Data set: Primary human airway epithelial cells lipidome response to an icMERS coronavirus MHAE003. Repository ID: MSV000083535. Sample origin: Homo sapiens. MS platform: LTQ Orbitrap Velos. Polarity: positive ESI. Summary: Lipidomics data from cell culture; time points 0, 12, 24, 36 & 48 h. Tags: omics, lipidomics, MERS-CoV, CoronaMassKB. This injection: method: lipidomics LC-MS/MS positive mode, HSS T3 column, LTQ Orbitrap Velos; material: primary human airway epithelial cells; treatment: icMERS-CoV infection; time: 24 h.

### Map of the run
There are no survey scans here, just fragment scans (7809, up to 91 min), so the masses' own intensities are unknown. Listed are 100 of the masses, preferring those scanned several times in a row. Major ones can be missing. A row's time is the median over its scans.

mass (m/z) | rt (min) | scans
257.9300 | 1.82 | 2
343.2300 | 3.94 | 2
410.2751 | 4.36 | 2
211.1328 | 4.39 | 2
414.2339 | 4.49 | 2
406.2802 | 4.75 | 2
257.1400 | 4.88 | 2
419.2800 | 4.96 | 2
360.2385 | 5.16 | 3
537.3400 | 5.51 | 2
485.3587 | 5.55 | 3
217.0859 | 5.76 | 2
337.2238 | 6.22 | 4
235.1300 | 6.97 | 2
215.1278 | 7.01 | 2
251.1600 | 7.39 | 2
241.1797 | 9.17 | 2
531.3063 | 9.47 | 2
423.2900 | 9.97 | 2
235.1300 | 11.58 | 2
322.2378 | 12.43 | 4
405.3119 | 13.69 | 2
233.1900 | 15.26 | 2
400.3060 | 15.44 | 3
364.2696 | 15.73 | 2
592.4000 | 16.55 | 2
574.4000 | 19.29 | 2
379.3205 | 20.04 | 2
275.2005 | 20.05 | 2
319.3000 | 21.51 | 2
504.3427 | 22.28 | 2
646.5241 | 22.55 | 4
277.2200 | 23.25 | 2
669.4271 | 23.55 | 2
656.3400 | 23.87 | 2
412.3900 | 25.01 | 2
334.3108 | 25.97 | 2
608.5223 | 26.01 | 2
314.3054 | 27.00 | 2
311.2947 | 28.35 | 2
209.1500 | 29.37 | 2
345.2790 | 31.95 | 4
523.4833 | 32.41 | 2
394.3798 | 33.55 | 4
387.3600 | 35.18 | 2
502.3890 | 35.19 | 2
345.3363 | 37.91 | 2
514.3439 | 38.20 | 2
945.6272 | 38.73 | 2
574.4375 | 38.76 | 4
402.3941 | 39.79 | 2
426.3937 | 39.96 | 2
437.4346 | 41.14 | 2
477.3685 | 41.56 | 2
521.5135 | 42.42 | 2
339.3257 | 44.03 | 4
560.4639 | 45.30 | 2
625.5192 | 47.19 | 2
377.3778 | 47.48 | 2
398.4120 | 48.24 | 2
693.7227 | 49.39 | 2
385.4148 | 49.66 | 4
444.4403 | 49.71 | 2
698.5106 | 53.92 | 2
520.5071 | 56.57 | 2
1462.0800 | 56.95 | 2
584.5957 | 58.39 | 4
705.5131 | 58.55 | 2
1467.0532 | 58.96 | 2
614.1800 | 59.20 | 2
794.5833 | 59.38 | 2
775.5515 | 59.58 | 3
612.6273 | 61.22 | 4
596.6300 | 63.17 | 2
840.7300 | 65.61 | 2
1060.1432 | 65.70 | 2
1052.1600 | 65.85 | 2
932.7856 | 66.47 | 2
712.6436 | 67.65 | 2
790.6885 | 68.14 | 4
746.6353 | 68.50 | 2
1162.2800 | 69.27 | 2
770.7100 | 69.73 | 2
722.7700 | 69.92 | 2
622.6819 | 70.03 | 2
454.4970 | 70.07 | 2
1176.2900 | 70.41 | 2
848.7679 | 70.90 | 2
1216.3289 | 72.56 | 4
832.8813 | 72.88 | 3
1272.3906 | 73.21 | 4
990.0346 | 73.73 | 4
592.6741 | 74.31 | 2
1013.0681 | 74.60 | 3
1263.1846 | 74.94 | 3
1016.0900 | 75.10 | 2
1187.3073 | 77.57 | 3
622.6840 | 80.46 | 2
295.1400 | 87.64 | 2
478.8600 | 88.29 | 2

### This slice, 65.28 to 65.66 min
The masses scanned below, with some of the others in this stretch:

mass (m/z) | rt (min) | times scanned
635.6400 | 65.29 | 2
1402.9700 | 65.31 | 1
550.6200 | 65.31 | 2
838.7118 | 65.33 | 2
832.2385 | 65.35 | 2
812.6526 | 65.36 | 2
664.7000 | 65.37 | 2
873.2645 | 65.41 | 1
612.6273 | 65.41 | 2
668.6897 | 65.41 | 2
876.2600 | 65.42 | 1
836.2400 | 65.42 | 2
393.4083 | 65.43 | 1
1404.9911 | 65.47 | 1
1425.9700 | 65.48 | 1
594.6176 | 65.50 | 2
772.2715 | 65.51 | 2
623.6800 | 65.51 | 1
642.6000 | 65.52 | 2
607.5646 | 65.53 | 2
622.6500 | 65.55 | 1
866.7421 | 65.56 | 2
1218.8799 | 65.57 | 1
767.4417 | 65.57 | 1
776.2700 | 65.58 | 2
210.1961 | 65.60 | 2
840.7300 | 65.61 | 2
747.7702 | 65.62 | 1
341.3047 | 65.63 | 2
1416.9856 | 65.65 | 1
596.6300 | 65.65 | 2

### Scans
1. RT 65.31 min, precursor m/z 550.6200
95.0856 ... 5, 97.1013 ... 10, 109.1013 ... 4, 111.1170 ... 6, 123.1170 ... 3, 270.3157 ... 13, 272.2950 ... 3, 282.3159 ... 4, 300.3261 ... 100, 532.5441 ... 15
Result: By mass alone: 111.1170 C8H15+, 97.1013 C7H13+, 95.0856 C7H11+.

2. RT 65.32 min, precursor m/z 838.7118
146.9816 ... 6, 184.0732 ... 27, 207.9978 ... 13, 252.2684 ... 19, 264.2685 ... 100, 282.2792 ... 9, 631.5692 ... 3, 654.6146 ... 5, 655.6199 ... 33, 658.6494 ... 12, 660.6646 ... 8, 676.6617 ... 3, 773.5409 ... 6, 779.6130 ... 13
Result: Lipid: HexCer 18:1;O2/26:1 (C50H95NO8, [M+H]+).
Annotated peaks: 252.2684 C17H34N+; 264.2685 C18H34N+; 282.2792 C18H36NO+; 655.6199 C41H83O5+; 658.6494 C44H84NO2+; 660.6646 C44H86NO2+

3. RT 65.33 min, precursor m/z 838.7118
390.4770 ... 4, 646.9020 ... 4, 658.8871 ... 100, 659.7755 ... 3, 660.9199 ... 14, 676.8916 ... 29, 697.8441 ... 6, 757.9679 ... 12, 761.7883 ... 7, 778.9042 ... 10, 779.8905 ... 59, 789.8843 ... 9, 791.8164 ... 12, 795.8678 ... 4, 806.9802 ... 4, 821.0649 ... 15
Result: Ion formula C50H96NO8+; adduct and structure open. This scan alone may not settle the call. Much of the strong signal is not assigned to this ion.

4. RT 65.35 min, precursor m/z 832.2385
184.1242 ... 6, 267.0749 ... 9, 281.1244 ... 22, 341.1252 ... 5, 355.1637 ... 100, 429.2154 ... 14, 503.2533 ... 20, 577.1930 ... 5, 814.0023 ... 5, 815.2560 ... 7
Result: Reads as siloxane background ion. This scan alone may not settle the call. Confidence 0.93.

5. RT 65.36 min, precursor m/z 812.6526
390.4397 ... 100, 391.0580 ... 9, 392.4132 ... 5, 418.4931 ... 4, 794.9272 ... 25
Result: Ion formula C47H91NO7P+; adduct and structure open. This scan alone may not settle the call. Much of the strong signal is not assigned to this ion.

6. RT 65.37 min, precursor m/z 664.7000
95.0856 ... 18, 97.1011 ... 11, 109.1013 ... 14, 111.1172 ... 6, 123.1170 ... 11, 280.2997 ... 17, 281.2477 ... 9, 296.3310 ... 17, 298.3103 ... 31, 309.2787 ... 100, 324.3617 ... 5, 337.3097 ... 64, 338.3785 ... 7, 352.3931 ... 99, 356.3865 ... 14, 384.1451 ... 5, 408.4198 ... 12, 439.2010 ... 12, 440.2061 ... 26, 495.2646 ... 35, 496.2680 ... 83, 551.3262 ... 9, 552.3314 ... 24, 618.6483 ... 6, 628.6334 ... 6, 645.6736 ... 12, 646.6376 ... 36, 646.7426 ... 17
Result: Reads as inorganic or metal-containing ion. This scan alone may not settle the call. Confidence 0.78.

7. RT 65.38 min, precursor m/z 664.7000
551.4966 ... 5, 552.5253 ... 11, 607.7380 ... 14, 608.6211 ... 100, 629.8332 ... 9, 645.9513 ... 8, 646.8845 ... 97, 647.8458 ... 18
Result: Reads as inorganic or metal-containing ion. This scan alone may not settle the call. Confidence 0.78.

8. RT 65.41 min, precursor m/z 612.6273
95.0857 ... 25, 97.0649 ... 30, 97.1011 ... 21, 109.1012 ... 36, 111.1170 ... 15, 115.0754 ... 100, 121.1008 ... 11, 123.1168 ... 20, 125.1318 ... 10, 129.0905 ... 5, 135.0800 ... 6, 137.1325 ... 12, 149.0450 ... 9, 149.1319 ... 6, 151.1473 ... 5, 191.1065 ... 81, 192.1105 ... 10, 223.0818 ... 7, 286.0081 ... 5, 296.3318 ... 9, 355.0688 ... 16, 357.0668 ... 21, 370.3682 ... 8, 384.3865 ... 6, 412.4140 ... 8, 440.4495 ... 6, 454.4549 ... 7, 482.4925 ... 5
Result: Candidate ion formulas, none certain: C39H82NO3+ 0.39. By mass alone: 149.1319 C11H17+, 137.1325 C10H17+, 125.1318 C9H17+, 123.1168 C9H15+, 121.1008 C9H13+, 111.1170 C8H15+, 109.1012 C8H13+, 97.1011 C7H13+, 95.0857 C7H11+.

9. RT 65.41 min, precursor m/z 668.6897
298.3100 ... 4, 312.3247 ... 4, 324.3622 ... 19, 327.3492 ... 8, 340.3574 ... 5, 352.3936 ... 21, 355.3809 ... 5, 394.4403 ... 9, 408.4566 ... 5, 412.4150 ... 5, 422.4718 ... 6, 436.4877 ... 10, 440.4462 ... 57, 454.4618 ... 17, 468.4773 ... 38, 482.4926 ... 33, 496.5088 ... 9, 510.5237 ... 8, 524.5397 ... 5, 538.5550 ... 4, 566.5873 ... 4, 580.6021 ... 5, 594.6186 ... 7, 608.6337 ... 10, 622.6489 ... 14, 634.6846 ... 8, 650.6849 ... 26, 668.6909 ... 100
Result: Ion formula probably C43H90NO3+. Confidence 0.63.
Annotated peaks: 298.3100 C19H40NO+; 312.3247 C20H42NO+; 324.3622 C22H46N+; 340.3574 C22H46NO+; 352.3936 C24H50N+; 394.4403 C27H56N+; 408.4566 C28H58N+; 412.4150 C26H54NO2+; 422.4718 C29H60N+; 436.4877 C30H62N+; 440.4462 C28H58NO2+; 454.4618 C29H60NO2+; 468.4773 C30H62NO2+; 482.4926 C31H64NO2+; 496.5088 C32H66NO2+; 510.5237 C33H68NO2+; 524.5397 C34H70NO2+; 538.5550 C35H72NO2+; 566.5873 C37H76NO2+; 580.6021 C38H78NO2+ (loss of C5H12O); 594.6186 C39H80NO2+ (loss of C4H10O); 608.6337 C40H82NO2+ (loss of C3H8O); 622.6489 C41H84NO2+ (loss of C2H6O); 650.6849 C43H88NO2+ (loss of H2O); 668.6909 precursor

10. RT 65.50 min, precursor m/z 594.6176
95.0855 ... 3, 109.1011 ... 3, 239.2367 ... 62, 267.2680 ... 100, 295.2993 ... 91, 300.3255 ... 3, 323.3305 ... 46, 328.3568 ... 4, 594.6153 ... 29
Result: Reads as inorganic or metal-containing ion. This scan alone may not settle the call. Confidence 0.73.

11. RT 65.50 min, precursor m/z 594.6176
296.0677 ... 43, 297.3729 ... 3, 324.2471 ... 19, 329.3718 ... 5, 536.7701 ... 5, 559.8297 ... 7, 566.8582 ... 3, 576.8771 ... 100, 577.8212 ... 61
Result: Reads as inorganic or metal-containing ion. This scan alone may not settle the call. Confidence 0.69.

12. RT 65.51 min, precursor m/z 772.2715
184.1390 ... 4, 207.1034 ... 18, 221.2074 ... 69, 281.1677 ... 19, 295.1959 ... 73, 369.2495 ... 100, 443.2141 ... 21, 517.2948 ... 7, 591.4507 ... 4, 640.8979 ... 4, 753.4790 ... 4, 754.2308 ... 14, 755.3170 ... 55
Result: Reads as siloxane background ion. This scan alone may not settle the call. Confidence 0.93.

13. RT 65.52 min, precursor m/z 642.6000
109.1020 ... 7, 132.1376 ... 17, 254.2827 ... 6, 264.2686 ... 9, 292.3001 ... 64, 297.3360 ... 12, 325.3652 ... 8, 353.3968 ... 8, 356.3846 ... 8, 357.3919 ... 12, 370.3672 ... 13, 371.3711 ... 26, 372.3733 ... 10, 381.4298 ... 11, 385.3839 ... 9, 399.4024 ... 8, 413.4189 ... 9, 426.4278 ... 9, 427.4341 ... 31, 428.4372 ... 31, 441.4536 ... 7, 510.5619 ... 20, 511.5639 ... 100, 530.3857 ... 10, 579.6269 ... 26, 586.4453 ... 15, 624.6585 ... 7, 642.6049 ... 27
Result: Ion formula probably C39H80NO5+.

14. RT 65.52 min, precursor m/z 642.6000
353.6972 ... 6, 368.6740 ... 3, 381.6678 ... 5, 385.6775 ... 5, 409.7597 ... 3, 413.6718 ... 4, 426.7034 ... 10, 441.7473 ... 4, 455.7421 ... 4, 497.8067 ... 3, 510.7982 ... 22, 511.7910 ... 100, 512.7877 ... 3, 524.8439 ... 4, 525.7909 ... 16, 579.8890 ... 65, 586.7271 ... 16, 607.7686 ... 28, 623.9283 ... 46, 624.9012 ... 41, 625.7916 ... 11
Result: Ion formula probably C39H80NO5+. This scan alone may not settle the call. Much of the strong signal is not assigned to this ion.

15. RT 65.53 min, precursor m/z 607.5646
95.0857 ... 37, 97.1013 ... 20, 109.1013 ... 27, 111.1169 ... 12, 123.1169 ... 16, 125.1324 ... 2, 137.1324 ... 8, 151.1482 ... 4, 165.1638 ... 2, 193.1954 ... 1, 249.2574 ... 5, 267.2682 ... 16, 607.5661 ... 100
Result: Ion formula C39H75O4+; adduct and structure open. Confidence 1.00. Likely class: Glycerolipids.
Annotated peaks: 95.0857 C7H11+; 97.1013 C7H13+; 109.1013 C8H13+; 111.1169 C8H15+; 123.1169 C9H15+; 125.1324 C9H17+; 137.1324 C10H17+; 151.1482 C11H19+; 165.1638 C12H21+; 249.2574 C18H33+; 267.2682 C18H35O+; 607.5661 precursor

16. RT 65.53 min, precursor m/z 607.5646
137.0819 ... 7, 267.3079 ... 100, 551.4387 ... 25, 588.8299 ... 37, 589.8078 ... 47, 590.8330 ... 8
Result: Ion formula C39H75O4+; adduct and structure open. This scan alone may not settle the call.

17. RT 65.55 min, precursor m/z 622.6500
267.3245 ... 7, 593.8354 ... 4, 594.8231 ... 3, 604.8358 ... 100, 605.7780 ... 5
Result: Ion formula probably C41H84NO2+.

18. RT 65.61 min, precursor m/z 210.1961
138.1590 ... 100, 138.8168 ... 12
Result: Ion formula C12H24N3+; adduct and structure open. This scan alone may not settle the call. Much of the strong signal is not assigned to this ion.

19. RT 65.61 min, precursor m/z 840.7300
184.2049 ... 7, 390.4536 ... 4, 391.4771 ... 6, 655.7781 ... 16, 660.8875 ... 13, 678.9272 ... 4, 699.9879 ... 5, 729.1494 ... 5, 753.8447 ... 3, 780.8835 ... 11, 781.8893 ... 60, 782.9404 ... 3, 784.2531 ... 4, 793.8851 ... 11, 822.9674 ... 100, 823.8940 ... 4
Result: Ion formula probably C50H98NO8+. This scan alone may not settle the call. Much of the strong signal is not assigned to this ion.

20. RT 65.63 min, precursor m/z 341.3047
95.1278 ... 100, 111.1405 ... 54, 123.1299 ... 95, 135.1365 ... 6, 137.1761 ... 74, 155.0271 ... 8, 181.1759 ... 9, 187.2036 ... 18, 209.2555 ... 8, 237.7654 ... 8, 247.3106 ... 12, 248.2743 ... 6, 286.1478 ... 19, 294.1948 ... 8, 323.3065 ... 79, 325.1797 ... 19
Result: Ion formula C21H41O3+; adduct and structure open. This scan alone may not settle the call. Much of the strong signal is not assigned to this ion.

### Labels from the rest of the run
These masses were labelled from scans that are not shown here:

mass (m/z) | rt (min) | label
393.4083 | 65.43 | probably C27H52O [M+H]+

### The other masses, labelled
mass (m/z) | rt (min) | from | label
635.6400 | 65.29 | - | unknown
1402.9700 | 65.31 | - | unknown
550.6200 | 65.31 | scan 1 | unknown
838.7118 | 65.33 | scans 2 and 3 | HexCer 18:1;O2/26:1, C50H95NO8 [M+H]+
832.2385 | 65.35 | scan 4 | probably a siloxane background ion
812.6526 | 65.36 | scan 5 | probably C47H91NO7P+ (the spectrum may be mixed)
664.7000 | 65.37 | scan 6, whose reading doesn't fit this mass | unknown
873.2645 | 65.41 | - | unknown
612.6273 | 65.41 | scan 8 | unknown
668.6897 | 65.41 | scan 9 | tentatively C43H90NO3+
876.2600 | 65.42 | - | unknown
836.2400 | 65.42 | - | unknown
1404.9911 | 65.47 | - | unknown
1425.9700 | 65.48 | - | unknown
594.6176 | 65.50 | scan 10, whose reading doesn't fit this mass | unknown
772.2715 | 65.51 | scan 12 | probably a siloxane background ion
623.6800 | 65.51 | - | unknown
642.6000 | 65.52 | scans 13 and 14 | tentatively C39H80NO5+
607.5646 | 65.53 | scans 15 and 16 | C39H75O4+
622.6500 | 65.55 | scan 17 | tentatively C41H84NO2+
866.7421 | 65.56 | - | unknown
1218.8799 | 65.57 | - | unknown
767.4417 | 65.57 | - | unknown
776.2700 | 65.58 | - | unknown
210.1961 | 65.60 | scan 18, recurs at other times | probably C12H24N3+ (the spectrum may be mixed) (perhaps background, or a peak's tail)
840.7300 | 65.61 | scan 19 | tentatively C50H98NO8+ (the spectrum may be mixed)
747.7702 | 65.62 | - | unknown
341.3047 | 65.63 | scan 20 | probably C21H41O3+ (the spectrum may be mixed)
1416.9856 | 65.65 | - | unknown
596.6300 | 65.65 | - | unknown